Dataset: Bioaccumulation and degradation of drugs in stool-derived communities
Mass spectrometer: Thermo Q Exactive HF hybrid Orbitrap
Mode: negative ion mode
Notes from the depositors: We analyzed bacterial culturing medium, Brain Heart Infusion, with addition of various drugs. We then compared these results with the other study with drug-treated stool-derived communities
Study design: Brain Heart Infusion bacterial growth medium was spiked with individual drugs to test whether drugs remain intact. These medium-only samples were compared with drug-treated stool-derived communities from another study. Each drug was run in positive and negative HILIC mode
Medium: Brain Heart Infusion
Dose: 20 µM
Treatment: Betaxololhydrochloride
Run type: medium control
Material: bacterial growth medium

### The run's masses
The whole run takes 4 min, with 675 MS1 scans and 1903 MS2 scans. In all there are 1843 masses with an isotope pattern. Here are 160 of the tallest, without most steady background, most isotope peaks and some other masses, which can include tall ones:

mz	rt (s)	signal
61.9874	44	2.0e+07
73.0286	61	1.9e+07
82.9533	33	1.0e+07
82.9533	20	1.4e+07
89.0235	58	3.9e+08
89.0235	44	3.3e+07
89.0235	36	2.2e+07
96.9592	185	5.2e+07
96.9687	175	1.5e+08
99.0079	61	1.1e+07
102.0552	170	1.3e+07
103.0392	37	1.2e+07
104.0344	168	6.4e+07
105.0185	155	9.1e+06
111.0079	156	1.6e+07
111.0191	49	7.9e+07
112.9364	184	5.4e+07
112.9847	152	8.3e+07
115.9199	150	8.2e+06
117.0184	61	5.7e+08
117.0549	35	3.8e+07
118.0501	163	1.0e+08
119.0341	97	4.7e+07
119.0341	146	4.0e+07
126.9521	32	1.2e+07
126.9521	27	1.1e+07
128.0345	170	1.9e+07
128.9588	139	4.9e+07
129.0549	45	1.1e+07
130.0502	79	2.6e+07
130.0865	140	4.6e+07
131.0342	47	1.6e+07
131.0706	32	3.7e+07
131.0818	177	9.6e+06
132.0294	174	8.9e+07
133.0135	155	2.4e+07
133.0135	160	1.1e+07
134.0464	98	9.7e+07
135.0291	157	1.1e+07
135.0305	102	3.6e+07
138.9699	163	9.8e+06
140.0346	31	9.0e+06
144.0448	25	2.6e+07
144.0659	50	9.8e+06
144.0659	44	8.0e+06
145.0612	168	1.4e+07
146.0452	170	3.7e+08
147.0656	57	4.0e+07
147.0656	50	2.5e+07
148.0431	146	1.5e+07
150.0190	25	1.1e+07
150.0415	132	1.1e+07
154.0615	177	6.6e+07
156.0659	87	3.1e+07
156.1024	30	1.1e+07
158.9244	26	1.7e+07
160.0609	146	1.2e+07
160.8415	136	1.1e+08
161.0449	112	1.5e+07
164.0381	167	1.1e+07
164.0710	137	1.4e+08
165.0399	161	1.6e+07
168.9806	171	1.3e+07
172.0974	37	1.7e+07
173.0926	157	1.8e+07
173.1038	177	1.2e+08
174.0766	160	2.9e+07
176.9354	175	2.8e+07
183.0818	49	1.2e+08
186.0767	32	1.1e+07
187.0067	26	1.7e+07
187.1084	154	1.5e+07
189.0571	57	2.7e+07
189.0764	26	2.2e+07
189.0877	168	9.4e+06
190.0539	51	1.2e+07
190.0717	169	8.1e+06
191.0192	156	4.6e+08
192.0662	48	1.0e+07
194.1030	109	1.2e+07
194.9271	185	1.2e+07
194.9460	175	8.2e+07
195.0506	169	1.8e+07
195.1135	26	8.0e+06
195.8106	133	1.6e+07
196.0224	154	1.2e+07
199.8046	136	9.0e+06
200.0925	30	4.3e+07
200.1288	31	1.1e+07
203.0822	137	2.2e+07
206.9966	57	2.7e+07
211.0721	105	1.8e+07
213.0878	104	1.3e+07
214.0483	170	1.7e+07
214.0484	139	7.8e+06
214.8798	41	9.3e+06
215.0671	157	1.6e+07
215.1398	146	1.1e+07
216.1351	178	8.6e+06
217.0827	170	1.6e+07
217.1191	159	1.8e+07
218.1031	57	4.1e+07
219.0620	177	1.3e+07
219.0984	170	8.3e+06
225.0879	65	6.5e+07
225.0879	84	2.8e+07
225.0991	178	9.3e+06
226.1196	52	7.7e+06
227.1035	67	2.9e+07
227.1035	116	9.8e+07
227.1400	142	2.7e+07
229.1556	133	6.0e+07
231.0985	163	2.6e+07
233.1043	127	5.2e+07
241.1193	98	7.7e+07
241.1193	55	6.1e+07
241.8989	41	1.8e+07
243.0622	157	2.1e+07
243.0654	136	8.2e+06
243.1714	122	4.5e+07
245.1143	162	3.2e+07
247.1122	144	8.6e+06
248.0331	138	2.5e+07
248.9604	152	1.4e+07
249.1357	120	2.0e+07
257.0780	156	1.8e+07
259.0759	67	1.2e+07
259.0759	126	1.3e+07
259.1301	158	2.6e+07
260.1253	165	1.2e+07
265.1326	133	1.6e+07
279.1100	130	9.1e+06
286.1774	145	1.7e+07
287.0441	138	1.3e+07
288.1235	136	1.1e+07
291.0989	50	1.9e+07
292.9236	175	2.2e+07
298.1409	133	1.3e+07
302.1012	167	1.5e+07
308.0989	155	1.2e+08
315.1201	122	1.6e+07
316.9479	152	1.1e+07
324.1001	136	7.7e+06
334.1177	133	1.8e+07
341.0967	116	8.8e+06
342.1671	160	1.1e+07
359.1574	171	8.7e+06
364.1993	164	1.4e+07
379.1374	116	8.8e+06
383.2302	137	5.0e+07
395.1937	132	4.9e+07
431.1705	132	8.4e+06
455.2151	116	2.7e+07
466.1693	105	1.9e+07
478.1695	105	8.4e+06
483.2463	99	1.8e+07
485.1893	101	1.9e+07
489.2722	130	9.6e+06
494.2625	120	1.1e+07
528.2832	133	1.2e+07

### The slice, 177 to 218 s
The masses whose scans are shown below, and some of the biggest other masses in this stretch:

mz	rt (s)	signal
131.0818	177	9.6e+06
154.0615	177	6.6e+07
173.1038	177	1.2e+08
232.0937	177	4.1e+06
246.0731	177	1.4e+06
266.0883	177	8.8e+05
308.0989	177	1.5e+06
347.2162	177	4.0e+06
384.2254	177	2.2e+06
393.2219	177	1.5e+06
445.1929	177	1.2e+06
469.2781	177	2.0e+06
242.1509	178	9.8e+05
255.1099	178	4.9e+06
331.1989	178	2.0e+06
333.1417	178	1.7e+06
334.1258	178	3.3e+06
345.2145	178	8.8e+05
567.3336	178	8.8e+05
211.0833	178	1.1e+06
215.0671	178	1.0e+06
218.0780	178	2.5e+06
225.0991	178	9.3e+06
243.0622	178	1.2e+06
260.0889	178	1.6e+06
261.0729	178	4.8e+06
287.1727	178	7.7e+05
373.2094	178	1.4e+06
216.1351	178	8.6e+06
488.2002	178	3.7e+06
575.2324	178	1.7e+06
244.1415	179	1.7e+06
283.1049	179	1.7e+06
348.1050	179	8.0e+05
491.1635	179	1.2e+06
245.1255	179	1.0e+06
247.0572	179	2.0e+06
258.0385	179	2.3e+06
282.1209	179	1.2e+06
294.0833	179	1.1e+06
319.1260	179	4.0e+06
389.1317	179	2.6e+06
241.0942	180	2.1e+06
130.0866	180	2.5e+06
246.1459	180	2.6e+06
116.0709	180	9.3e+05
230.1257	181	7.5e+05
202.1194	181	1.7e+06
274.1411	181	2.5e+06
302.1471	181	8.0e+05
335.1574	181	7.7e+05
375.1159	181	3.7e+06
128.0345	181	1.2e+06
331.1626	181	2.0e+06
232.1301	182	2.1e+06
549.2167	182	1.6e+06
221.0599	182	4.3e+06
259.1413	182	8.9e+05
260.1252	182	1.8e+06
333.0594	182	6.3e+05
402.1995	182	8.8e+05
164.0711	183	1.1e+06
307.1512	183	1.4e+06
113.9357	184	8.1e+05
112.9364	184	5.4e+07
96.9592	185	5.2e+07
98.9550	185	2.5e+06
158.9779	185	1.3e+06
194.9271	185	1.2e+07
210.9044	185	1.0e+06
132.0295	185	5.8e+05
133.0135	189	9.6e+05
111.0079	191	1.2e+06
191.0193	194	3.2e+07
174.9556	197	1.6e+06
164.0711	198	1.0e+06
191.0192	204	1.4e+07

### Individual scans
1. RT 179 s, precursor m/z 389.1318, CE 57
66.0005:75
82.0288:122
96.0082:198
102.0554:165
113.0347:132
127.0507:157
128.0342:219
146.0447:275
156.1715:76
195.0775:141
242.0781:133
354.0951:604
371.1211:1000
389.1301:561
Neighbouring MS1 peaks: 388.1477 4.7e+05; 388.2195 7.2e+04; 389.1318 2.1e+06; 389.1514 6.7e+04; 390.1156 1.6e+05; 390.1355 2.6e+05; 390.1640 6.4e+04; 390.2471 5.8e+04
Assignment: Mass differences fit H2O to 371.1211, H2O + NH3 to 354.0951. Peaks explained: 371.1211 C14H19N4O8-, 354.0951 C14H16N3O8-, 146.0447 C5H8NO4-, 128.0342 C5H6NO3-, 102.0554 C4H8NO2-, 96.0082 C4H2NO2-. [M-H]- of C14H22N4O9; a weak lead is Asp-Gln-Glu, NC(=O)CCC(NC(=O)C(N)CC(=O)O)C(=O)NC(CCC(=O)O)C(=O)O or something close to it. Confidence 0.58.

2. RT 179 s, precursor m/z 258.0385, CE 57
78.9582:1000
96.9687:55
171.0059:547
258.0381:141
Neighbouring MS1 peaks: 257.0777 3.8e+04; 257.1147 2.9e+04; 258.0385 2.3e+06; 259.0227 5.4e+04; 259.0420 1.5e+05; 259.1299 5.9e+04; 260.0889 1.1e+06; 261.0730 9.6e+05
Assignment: Assigned ions: 171.0059 C3H8O6P-, 96.9687 H2O4P-, 78.9582 O3P-. [M-H]- of C6H14NO8P; best candidate, uncertain: glycero-3-phosphoserine, NC(COP(=O)(O)OCC(O)CO)C(=O)O. Confidence 0.64. Likely class: Glycerophospholipids.
Possible structures for C6H14NO8P [M-H]- (probability): glycero-3-phosphoserine, NC(COP(=O)(O)OCC(O)CO)C(=O)O: 64%; NC(COP(=O)(O)OC(CO)CO)C(=O)O: 5%; not listed: 31%

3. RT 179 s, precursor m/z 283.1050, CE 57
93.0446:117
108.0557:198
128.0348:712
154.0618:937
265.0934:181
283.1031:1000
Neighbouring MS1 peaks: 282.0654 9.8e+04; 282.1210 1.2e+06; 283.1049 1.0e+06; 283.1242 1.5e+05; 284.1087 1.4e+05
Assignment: The ion is C11H15N4O5-. Confidence 1.00. Likely class: Carboxylic acids and derivatives.

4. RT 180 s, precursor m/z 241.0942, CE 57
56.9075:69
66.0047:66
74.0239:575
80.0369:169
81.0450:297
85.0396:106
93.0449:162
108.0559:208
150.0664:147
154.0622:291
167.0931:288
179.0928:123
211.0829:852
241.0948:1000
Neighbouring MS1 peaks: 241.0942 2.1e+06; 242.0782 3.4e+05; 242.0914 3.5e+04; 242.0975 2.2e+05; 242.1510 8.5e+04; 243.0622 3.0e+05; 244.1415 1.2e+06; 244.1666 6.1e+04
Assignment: Mass differences fit CH2O to 211.0829, C2H2O3 to 167.0931. [M-H]- of C9H14N4O4; a weak lead is Histidylserine, NC(Cc1c[nH]cn1)C(=O)NC(CO)C(=O)O or something close to it. Confidence 0.51.

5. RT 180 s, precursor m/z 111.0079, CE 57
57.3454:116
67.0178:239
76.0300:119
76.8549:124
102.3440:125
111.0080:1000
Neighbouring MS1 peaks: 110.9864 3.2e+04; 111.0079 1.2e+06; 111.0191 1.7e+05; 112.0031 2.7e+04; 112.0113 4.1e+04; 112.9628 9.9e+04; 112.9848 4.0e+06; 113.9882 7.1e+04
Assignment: Mass differences fit CO2 to 67.0178. Best ion formula, uncertain: C5H3O3-.

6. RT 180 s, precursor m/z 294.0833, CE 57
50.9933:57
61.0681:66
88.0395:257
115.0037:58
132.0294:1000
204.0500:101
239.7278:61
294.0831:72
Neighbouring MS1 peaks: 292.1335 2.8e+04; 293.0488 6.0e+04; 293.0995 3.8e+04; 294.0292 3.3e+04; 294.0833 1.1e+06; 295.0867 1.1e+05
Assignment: Mass differences fit C6H10O5 to 132.0294. [M-H]- of C10H17NO9; best candidate, uncertain: O=C(O)CC(NCC(=O)C(O)C(O)C(O)CO)C(=O)O. Confidence 0.52.
Possible structures for C10H17NO9 [M-H]- (probability): O=C(O)CC(NCC(=O)C(O)C(O)C(O)CO)C(=O)O: 52%; O=C(O)CC(NCC1(O)OC(CO)C(O)C1O)C(=O)O: 4%; not listed: 44%

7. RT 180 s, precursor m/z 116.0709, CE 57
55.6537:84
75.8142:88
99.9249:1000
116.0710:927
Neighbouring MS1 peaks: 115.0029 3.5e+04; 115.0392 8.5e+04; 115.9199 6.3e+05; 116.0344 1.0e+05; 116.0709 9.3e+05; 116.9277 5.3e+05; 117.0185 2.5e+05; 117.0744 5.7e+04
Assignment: Best ion formula, uncertain: C5H10NO2-. A better scan would help confirm this.

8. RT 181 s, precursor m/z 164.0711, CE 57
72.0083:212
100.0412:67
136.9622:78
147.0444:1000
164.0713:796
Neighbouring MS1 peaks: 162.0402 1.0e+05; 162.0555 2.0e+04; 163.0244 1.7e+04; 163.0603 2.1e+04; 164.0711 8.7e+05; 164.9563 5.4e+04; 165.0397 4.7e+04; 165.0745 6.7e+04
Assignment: [M-H]- of C9H11NO2: Phenylalanine, NC(Cc1ccccc1)C(=O)O. Confidence 0.96.
Possible structures for C9H11NO2 [M-H]- (probability): Phenylalanine, NC(Cc1ccccc1)C(=O)O: 96%; not listed: 4%

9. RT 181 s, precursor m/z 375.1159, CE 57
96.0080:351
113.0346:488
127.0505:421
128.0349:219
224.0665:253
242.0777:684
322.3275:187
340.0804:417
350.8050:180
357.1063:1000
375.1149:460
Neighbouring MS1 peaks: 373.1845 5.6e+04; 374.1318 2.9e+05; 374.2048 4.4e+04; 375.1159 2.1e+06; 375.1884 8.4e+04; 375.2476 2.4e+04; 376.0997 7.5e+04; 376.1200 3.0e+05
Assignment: Assigned product ions: 127.0505 C5H7N2O2-, 113.0346 C4H5N2O2-. The ion is C13H19N4O9-. Confidence 0.98.

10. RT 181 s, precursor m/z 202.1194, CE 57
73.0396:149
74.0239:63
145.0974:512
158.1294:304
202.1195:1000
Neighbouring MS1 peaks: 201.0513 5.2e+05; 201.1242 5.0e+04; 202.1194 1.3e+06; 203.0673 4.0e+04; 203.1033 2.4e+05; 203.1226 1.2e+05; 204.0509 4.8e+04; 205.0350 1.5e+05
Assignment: Mass differences fit CO2 to 158.1294. Likely GK dipeptide, NCCCCC(NC(=O)CN)C(=O)O or a close isomer (C8H17N3O3, [M-H]-). Confidence 0.72.

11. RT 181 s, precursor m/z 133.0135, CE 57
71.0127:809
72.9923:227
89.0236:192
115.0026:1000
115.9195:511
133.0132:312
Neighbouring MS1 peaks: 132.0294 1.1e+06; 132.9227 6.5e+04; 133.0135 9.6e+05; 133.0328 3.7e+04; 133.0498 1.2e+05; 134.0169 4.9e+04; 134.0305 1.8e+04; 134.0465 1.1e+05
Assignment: The ion is C4H5O5-. Confidence 0.92.

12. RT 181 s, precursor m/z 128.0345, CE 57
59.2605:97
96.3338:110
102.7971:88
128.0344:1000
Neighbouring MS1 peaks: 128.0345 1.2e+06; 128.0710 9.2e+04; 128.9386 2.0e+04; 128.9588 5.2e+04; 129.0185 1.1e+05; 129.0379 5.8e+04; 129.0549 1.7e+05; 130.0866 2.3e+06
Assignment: Best ion formula, uncertain: C5H6NO3-. A better scan would help confirm this.

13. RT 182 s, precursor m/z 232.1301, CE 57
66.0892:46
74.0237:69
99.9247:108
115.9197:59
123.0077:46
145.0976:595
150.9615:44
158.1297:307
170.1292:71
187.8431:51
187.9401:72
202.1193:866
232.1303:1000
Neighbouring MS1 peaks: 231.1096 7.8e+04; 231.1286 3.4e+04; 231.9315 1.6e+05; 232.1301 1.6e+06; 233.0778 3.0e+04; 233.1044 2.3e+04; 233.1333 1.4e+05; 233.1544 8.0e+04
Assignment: Mass differences fit CH2O to 202.1193, C2H2O3 to 158.1297. Fragments: 202.1193 C8H16N3O3-, 145.0976 C6H13N2O2-. [M-H]- of C9H19N3O4; a weak lead is Seryl-lysine, NCCCCC(NC(=O)C(N)CO)C(=O)O or something close to it. Confidence 0.69.

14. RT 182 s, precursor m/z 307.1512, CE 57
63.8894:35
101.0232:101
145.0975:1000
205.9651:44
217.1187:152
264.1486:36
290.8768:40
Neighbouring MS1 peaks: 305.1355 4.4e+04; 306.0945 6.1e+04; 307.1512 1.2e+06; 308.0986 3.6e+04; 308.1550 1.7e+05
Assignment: Mass differences fit C6H10O5 to 145.0975. Fragment formulas: 217.1187 C9H17N2O4-, 145.0975 C6H13N2O2-, 101.0232 C4H5O3-. Likely fructosyl-lysine, NC(CCCCNCC(=O)C(O)C(O)C(O)CO)C(=O)O (C12H24N2O7, [M-H]-). Confidence 0.85. Likely class: Carboxylic acids and derivatives.
Possible structures for C12H24N2O7 [M-H]- (probability): fructosyl-lysine, NC(CCCCNCC(=O)C(O)C(O)C(O)CO)C(=O)O: 85%; not listed: 15%

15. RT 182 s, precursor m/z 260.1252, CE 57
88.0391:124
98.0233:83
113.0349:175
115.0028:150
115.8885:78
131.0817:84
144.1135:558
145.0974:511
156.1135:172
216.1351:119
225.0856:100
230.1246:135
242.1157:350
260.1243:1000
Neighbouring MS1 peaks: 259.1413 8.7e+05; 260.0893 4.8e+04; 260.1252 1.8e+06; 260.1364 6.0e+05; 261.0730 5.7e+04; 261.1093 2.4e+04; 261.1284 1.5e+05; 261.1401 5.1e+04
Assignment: Peaks explained: 145.0974 C6H13N2O2-, 144.1135 C6H14N3O-. Likely formula C10H19N3O5 ([M-H]-, ion C10H18N3O5-). Confidence 0.98. Likely class: Carboxylic acids and derivatives.

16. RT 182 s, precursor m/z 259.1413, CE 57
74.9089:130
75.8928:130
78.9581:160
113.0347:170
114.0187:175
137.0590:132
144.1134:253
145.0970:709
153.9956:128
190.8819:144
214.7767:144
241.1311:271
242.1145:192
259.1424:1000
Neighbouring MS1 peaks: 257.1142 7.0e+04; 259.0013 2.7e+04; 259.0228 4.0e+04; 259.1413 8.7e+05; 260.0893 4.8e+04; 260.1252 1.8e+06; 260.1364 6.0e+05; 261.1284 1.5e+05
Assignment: Mass differences fit NH3 to 242.1145, H2O to 241.1311. Tentative formulas, best first: C10H19N4O4-, score 0.95. The first would be C10H20N4O4 as [M-H]-. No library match.

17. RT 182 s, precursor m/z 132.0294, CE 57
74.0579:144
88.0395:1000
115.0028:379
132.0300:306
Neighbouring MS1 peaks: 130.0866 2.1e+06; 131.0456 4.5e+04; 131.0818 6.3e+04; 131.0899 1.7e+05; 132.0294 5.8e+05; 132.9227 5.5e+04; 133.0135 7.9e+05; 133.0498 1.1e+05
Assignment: Fragment formulas: 115.0028 C4H3O4-, 88.0395 C3H6NO2-. The ion is C4H6NO4-. Confidence 0.97. Likely class: Carboxylic acids and derivatives. Possibly formed in the source.

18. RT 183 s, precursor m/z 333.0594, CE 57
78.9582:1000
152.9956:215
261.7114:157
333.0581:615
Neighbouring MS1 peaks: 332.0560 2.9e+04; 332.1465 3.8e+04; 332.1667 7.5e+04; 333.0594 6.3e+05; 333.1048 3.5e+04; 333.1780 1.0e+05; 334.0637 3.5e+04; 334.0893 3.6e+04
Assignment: Mass differences fit C6H12O6 to 152.9956. Best ion formula, uncertain: C9H18O11P-. A better scan would help confirm this. Confidence 0.70.
Possible structures for C9H19O11P [M-H]- (probability): O=P(O)(O)OC1C(O)C(CO)OC(OCC(O)CO)C1O: 9%; 1-galactosyl-glycerol 3-phosphate, O=P(O)(O)OCC(O)COC1OC(CO)C(O)C(O)C1O: 3%; O=P(O)(OCC(O)CO)OC1OC(CO)C(O)C(O)C1O: 3%; O=P(O)(O)OCC(CO)OC1OC(CO)C(O)C(O)C1O: 3%; not listed: 82%

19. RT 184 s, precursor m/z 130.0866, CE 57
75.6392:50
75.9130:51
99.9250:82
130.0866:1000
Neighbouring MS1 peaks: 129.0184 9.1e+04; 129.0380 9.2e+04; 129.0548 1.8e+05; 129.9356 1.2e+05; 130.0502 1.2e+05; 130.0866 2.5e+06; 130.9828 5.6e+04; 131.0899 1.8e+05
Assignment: Best ion formula, uncertain: C6H12NO2-. A better scan would help confirm this.

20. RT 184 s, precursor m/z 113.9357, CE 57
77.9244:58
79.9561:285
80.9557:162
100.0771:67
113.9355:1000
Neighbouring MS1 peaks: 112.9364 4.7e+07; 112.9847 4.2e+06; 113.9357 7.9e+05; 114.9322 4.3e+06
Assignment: Likely inorganic or metal-containing ion. Confidence 0.65.

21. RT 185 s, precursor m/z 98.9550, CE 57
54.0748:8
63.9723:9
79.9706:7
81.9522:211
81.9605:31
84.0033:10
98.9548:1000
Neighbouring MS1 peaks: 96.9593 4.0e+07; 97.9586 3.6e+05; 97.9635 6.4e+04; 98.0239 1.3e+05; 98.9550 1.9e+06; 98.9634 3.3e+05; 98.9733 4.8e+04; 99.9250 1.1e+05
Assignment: Likely inorganic or metal-containing ion. A better scan would help confirm this. Confidence 0.78.

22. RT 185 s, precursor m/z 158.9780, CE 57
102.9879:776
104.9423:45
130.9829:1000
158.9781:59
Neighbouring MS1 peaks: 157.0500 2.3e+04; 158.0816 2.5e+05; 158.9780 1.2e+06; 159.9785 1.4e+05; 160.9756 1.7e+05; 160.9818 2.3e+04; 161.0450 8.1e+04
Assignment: Likely magnesium adduct ion: MgC3H3O6-. A better scan would help confirm this. Confidence 0.84.

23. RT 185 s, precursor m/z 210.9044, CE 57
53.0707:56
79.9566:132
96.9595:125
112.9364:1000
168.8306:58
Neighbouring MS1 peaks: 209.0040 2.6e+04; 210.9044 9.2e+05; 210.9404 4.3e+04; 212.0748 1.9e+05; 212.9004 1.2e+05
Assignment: Likely inorganic or metal-containing ion. Confidence 0.80.

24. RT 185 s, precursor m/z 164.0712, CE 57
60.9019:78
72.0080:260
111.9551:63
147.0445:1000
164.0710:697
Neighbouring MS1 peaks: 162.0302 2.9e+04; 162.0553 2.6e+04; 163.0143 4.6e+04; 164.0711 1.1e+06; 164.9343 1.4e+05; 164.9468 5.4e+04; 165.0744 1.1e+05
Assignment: Likely formula C9H11NO2 ([M-H]-, ion C9H10NO2-). Confidence 0.96.
Possible structures for C9H11NO2 [M-H]- (probability): Phenylalanine, NC(Cc1ccccc1)C(=O)O: 39%; not listed: 61%

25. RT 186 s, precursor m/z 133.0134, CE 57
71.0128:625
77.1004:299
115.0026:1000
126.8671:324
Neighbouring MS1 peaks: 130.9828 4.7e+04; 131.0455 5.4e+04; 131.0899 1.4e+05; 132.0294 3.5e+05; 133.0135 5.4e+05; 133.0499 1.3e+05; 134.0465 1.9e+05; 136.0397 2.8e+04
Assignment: Fragment formulas: 115.0026 C4H3O4-, 71.0128 C3H3O2-. The ion is C4H5O5-. Confidence 0.96.

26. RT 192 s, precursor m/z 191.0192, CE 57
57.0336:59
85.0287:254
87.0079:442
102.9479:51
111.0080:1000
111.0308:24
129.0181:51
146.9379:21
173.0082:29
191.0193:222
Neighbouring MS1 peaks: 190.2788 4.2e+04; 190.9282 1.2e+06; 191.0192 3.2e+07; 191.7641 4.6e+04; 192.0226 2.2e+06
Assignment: [M-H]-, C6H8O7, O=C(O)CC(O)(CC(=O)O)C(=O)O, Citric acid [level 2]

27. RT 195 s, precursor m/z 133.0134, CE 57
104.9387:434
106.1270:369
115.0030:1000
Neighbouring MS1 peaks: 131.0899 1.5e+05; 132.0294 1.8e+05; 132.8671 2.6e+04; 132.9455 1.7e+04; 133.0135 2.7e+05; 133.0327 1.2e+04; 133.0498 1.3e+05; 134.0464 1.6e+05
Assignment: The ion is C4H5O5-. Confidence 0.92.

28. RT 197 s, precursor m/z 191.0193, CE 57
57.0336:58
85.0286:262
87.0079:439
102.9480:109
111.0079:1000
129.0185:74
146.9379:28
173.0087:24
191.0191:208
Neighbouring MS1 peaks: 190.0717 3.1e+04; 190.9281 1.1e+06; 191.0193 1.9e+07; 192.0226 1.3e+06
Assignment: Assigned product ions: 111.0079 C5H3O3-, 87.0079 C3H3O3-. Putatively Citric acid (C6H8O7, [M-H]-): C(=O)(O)CC(O)(CC(=O)O)C(=O)O

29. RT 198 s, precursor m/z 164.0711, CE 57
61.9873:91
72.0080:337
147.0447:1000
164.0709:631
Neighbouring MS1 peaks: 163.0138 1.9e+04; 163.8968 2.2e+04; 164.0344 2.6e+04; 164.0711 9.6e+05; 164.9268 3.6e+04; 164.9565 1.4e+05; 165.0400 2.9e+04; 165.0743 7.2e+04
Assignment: Peaks explained: 147.0447 C9H7O2-, 72.0080 C2H2NO2-. [M-H]- of C9H11NO2: Phenylalanine, NC(Cc1ccccc1)C(=O)O. Confidence 0.97.
Possible structures for C9H11NO2 [M-H]- (probability): Phenylalanine, NC(Cc1ccccc1)C(=O)O: 97%; not listed: 3%

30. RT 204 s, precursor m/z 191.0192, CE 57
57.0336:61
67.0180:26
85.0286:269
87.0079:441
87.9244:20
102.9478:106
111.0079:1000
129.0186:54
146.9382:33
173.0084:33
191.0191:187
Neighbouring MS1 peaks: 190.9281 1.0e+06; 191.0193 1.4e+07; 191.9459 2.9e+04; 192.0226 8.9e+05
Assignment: C6H8O7, seen as [M-H]-. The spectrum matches Citric acid, O=C(O)CC(O)(CC(=O)O)C(=O)O (MSI level 2).

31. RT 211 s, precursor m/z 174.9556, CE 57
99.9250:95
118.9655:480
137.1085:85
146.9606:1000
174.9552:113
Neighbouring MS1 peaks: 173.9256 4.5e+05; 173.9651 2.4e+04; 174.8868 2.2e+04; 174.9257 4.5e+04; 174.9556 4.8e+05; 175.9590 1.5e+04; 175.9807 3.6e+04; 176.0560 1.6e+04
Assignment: Likely calcium adduct ion: CaC3H3O6-. Confidence 0.89.

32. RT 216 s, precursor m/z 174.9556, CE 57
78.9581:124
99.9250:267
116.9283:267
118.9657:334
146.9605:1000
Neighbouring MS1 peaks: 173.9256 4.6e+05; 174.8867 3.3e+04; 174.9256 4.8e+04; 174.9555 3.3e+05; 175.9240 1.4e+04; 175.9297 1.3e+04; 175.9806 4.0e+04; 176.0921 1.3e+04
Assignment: Likely inorganic or metal-containing ion. Confidence 0.80.

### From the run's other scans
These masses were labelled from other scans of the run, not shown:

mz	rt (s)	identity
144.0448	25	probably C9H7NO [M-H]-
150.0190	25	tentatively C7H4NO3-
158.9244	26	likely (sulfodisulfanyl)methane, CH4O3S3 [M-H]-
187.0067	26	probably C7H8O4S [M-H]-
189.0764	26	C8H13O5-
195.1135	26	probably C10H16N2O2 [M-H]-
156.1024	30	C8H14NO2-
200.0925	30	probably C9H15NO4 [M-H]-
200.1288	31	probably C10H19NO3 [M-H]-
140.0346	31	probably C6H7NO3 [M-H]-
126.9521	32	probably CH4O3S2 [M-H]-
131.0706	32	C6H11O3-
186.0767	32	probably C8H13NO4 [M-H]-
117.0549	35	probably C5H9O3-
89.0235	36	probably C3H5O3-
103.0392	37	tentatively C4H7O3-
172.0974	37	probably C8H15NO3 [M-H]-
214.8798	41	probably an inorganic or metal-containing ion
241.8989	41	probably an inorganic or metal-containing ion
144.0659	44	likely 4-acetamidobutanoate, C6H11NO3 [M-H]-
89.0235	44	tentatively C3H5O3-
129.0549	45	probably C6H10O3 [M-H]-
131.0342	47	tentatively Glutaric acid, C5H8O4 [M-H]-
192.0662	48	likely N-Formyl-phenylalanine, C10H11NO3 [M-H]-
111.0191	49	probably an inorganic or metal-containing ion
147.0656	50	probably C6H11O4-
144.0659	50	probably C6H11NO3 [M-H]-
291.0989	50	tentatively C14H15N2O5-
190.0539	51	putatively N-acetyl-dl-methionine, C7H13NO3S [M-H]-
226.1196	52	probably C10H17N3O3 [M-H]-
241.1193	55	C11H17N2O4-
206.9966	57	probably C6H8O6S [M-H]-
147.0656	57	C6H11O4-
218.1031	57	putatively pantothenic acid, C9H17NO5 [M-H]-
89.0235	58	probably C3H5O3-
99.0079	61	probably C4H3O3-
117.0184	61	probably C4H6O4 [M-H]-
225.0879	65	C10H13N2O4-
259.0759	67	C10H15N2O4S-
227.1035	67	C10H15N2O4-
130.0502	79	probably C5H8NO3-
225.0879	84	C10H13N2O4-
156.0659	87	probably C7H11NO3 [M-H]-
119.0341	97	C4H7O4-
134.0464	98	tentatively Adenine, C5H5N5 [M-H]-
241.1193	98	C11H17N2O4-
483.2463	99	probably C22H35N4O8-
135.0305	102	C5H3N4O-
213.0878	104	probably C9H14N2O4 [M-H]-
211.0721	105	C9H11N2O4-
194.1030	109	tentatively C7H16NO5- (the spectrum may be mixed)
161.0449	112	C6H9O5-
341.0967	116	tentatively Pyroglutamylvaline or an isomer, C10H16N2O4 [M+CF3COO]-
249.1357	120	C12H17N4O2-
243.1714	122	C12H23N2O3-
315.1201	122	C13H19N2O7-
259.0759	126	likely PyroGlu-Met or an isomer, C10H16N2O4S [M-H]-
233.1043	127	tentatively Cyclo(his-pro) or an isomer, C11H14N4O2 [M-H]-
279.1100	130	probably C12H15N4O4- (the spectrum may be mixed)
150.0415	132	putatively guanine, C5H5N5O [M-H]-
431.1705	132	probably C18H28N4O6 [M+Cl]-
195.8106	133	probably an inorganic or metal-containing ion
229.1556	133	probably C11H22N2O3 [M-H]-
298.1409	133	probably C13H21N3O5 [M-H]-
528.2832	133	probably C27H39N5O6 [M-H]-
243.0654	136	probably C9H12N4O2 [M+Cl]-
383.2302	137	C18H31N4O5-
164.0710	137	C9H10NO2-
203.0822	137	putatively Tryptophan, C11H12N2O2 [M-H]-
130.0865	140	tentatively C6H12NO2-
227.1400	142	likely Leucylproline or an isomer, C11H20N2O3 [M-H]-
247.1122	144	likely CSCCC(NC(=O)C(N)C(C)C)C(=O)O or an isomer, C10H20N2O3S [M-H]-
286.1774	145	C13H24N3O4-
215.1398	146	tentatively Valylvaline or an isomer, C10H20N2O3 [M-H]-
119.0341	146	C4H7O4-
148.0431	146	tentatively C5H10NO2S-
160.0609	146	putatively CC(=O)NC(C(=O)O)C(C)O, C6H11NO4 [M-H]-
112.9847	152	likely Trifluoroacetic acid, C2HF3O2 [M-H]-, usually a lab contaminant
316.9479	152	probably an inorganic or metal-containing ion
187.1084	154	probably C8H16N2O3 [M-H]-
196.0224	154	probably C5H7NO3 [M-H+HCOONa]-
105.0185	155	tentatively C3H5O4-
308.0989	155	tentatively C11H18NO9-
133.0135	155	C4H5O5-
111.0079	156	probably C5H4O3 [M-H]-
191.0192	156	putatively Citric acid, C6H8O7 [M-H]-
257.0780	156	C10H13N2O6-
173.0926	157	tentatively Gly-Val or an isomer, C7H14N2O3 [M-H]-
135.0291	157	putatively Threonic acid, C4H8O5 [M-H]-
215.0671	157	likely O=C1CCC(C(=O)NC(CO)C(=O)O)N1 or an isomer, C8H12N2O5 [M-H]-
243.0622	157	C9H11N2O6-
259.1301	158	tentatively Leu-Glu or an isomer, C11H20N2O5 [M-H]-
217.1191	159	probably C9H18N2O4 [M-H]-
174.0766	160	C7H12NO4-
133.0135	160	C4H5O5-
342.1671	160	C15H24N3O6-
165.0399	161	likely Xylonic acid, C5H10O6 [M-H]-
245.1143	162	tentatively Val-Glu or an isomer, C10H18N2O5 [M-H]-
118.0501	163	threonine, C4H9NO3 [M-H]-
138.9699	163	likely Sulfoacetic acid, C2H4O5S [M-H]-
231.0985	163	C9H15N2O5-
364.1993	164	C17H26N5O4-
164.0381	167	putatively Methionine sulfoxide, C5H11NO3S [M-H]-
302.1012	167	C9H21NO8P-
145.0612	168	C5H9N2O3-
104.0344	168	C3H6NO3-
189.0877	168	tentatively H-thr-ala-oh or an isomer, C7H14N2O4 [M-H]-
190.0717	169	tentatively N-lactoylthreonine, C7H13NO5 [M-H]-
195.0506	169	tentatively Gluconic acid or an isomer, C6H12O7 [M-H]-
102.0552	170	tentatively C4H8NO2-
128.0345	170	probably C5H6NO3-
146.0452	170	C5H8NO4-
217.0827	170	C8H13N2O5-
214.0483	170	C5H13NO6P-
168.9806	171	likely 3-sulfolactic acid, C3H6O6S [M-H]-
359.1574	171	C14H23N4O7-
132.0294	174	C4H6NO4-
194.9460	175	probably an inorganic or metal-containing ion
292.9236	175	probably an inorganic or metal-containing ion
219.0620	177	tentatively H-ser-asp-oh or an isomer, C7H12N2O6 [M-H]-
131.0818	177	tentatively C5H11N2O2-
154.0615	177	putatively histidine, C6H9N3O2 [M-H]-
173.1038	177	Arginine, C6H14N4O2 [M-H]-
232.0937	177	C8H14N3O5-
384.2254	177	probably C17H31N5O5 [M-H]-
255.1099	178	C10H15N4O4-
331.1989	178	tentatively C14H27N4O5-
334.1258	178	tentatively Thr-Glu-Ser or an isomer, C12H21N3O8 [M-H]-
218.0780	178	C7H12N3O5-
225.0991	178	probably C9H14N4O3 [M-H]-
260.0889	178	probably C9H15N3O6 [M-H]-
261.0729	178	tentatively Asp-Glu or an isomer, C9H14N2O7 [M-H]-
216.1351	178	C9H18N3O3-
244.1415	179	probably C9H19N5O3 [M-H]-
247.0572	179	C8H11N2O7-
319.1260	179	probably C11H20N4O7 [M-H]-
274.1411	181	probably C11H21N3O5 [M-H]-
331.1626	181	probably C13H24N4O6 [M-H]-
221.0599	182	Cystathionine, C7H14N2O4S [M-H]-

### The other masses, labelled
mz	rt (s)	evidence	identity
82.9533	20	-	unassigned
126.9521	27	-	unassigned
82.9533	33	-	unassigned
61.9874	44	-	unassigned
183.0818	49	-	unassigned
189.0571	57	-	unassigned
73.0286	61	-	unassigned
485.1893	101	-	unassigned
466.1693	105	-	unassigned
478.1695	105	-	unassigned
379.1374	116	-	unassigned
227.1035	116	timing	probably [M-H]- of the molecule that gives 341.0967 (tentatively Pyroglutamylvaline or an isomer)
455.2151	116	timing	probably [2M-H]- of the molecule that gives 341.0967 (tentatively Pyroglutamylvaline or an isomer)
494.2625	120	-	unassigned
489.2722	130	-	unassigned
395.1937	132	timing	probably [M-H]- of the molecule that gives 431.1705 (C18H28N4O6)
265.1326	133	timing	probably [M+Cl]- of the molecule that gives 229.1556 (C11H22N2O3)
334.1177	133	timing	probably [M+Cl]- of the molecule that gives 298.1409 (C13H21N3O5)
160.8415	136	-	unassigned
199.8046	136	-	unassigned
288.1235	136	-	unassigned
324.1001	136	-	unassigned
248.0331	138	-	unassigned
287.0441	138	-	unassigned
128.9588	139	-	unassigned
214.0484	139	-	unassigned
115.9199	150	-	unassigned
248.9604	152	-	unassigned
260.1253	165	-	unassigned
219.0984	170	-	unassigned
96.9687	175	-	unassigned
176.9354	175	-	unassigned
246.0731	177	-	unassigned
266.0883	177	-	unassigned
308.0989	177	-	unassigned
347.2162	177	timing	probably [2M-H]- of the molecule that gives 173.1038 (Arginine)
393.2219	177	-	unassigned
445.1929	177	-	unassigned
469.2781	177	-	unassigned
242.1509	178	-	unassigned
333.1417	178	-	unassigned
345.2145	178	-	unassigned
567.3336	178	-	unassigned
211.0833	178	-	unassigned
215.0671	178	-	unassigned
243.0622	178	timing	probably [M-H-H2O]- of the molecule that gives 261.0729 (tentatively Asp-Glu or an isomer)
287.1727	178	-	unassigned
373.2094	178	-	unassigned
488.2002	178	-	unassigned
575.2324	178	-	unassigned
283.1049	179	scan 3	C11H15N4O5-
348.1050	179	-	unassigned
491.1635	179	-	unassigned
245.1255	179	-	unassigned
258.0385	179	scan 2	tentatively glycero-3-phosphoserine, C6H14NO8P [M-H]-
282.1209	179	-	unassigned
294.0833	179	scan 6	tentatively O=C(O)CC(NCC(=O)C(O)C(O)C(O)CO)C(=O)O, C10H17NO9 [M-H]-
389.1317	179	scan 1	tentatively Asp-Gln-Glu or an isomer, C14H22N4O9 [M-H]-
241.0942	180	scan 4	tentatively Histidylserine or an isomer, C9H14N4O4 [M-H]-
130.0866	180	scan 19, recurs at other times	tentatively C6H12NO2- (perhaps background, or a peak's tail)
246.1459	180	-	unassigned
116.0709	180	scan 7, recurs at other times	tentatively C5H10NO2- (perhaps background, or a peak's tail)
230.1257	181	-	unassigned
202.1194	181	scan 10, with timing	likely GK dipeptide or an isomer, C8H17N3O3 [M-H]-, though it may just be an in-source fragment of the molecule that gives 232.1301 (tentatively Seryl-lysine or an isomer)
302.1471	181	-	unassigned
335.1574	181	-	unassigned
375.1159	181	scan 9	C13H19N4O9-
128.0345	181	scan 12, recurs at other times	tentatively C5H6NO3- (perhaps background, or a peak's tail)
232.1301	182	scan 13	tentatively Seryl-lysine or an isomer, C9H19N3O4 [M-H]-
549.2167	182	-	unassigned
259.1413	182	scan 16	unassigned
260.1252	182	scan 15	probably C10H19N3O5 [M-H]-
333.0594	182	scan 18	tentatively C9H18O11P-
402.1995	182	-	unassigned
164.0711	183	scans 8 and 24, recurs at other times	Phenylalanine, C9H11NO2 [M-H]- (perhaps background, or a peak's tail)
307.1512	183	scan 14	likely fructosyl-lysine, C12H24N2O7 [M-H]-
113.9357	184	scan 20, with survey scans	probably an isotope peak of 112.9364
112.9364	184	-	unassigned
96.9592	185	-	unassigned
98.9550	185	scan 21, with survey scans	probably an isotope peak of 96.9592
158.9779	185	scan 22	probably a magnesium adduct ion
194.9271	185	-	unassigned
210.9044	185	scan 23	probably an inorganic or metal-containing ion
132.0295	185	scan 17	C4H6NO4-
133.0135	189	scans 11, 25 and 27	C4H5O5-
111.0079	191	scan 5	tentatively C5H3O3-
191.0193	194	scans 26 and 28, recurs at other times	putatively Citric acid, C6H8O7 [M-H]- (perhaps background, or a peak's tail)
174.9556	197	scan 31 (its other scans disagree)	probably a calcium adduct ion
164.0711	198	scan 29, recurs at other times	Phenylalanine, C9H11NO2 [M-H]- (perhaps background, or a peak's tail)
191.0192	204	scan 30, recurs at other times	putatively Citric acid, C6H8O7 [M-H]- (perhaps background, or a peak's tail)

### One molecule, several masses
- At 116 s, 3 masses probably come from one molecule, tentatively Pyroglutamylvaline or an isomer (C10H16N2O4): 341.0967 [M+CF3COO]-, 227.1035 [M-H]- and 455.2151 [2M-H]-.
- At 132 s, 2 masses probably come from one molecule, C18H28N4O6: 431.1705 [M+Cl]- and 395.1937 [M-H]-.
- At 133 s, 2 masses probably come from one molecule, C11H22N2O3: 229.1556 [M-H]- and 265.1326 [M+Cl]-.
- At 133 s, 2 masses probably come from one molecule, C13H21N3O5: 298.1409 [M-H]- and 334.1177 [M+Cl]-.
- At 177 s, 2 masses probably come from one molecule, Arginine (C6H14N4O2): 173.1038 [M-H]- and 347.2162 [2M-H]-.
- At 178 s, 2 masses probably come from one molecule, tentatively Asp-Glu or an isomer (C9H14N2O7): 261.0729 [M-H]- and 243.0622 [M-H-H2O]-.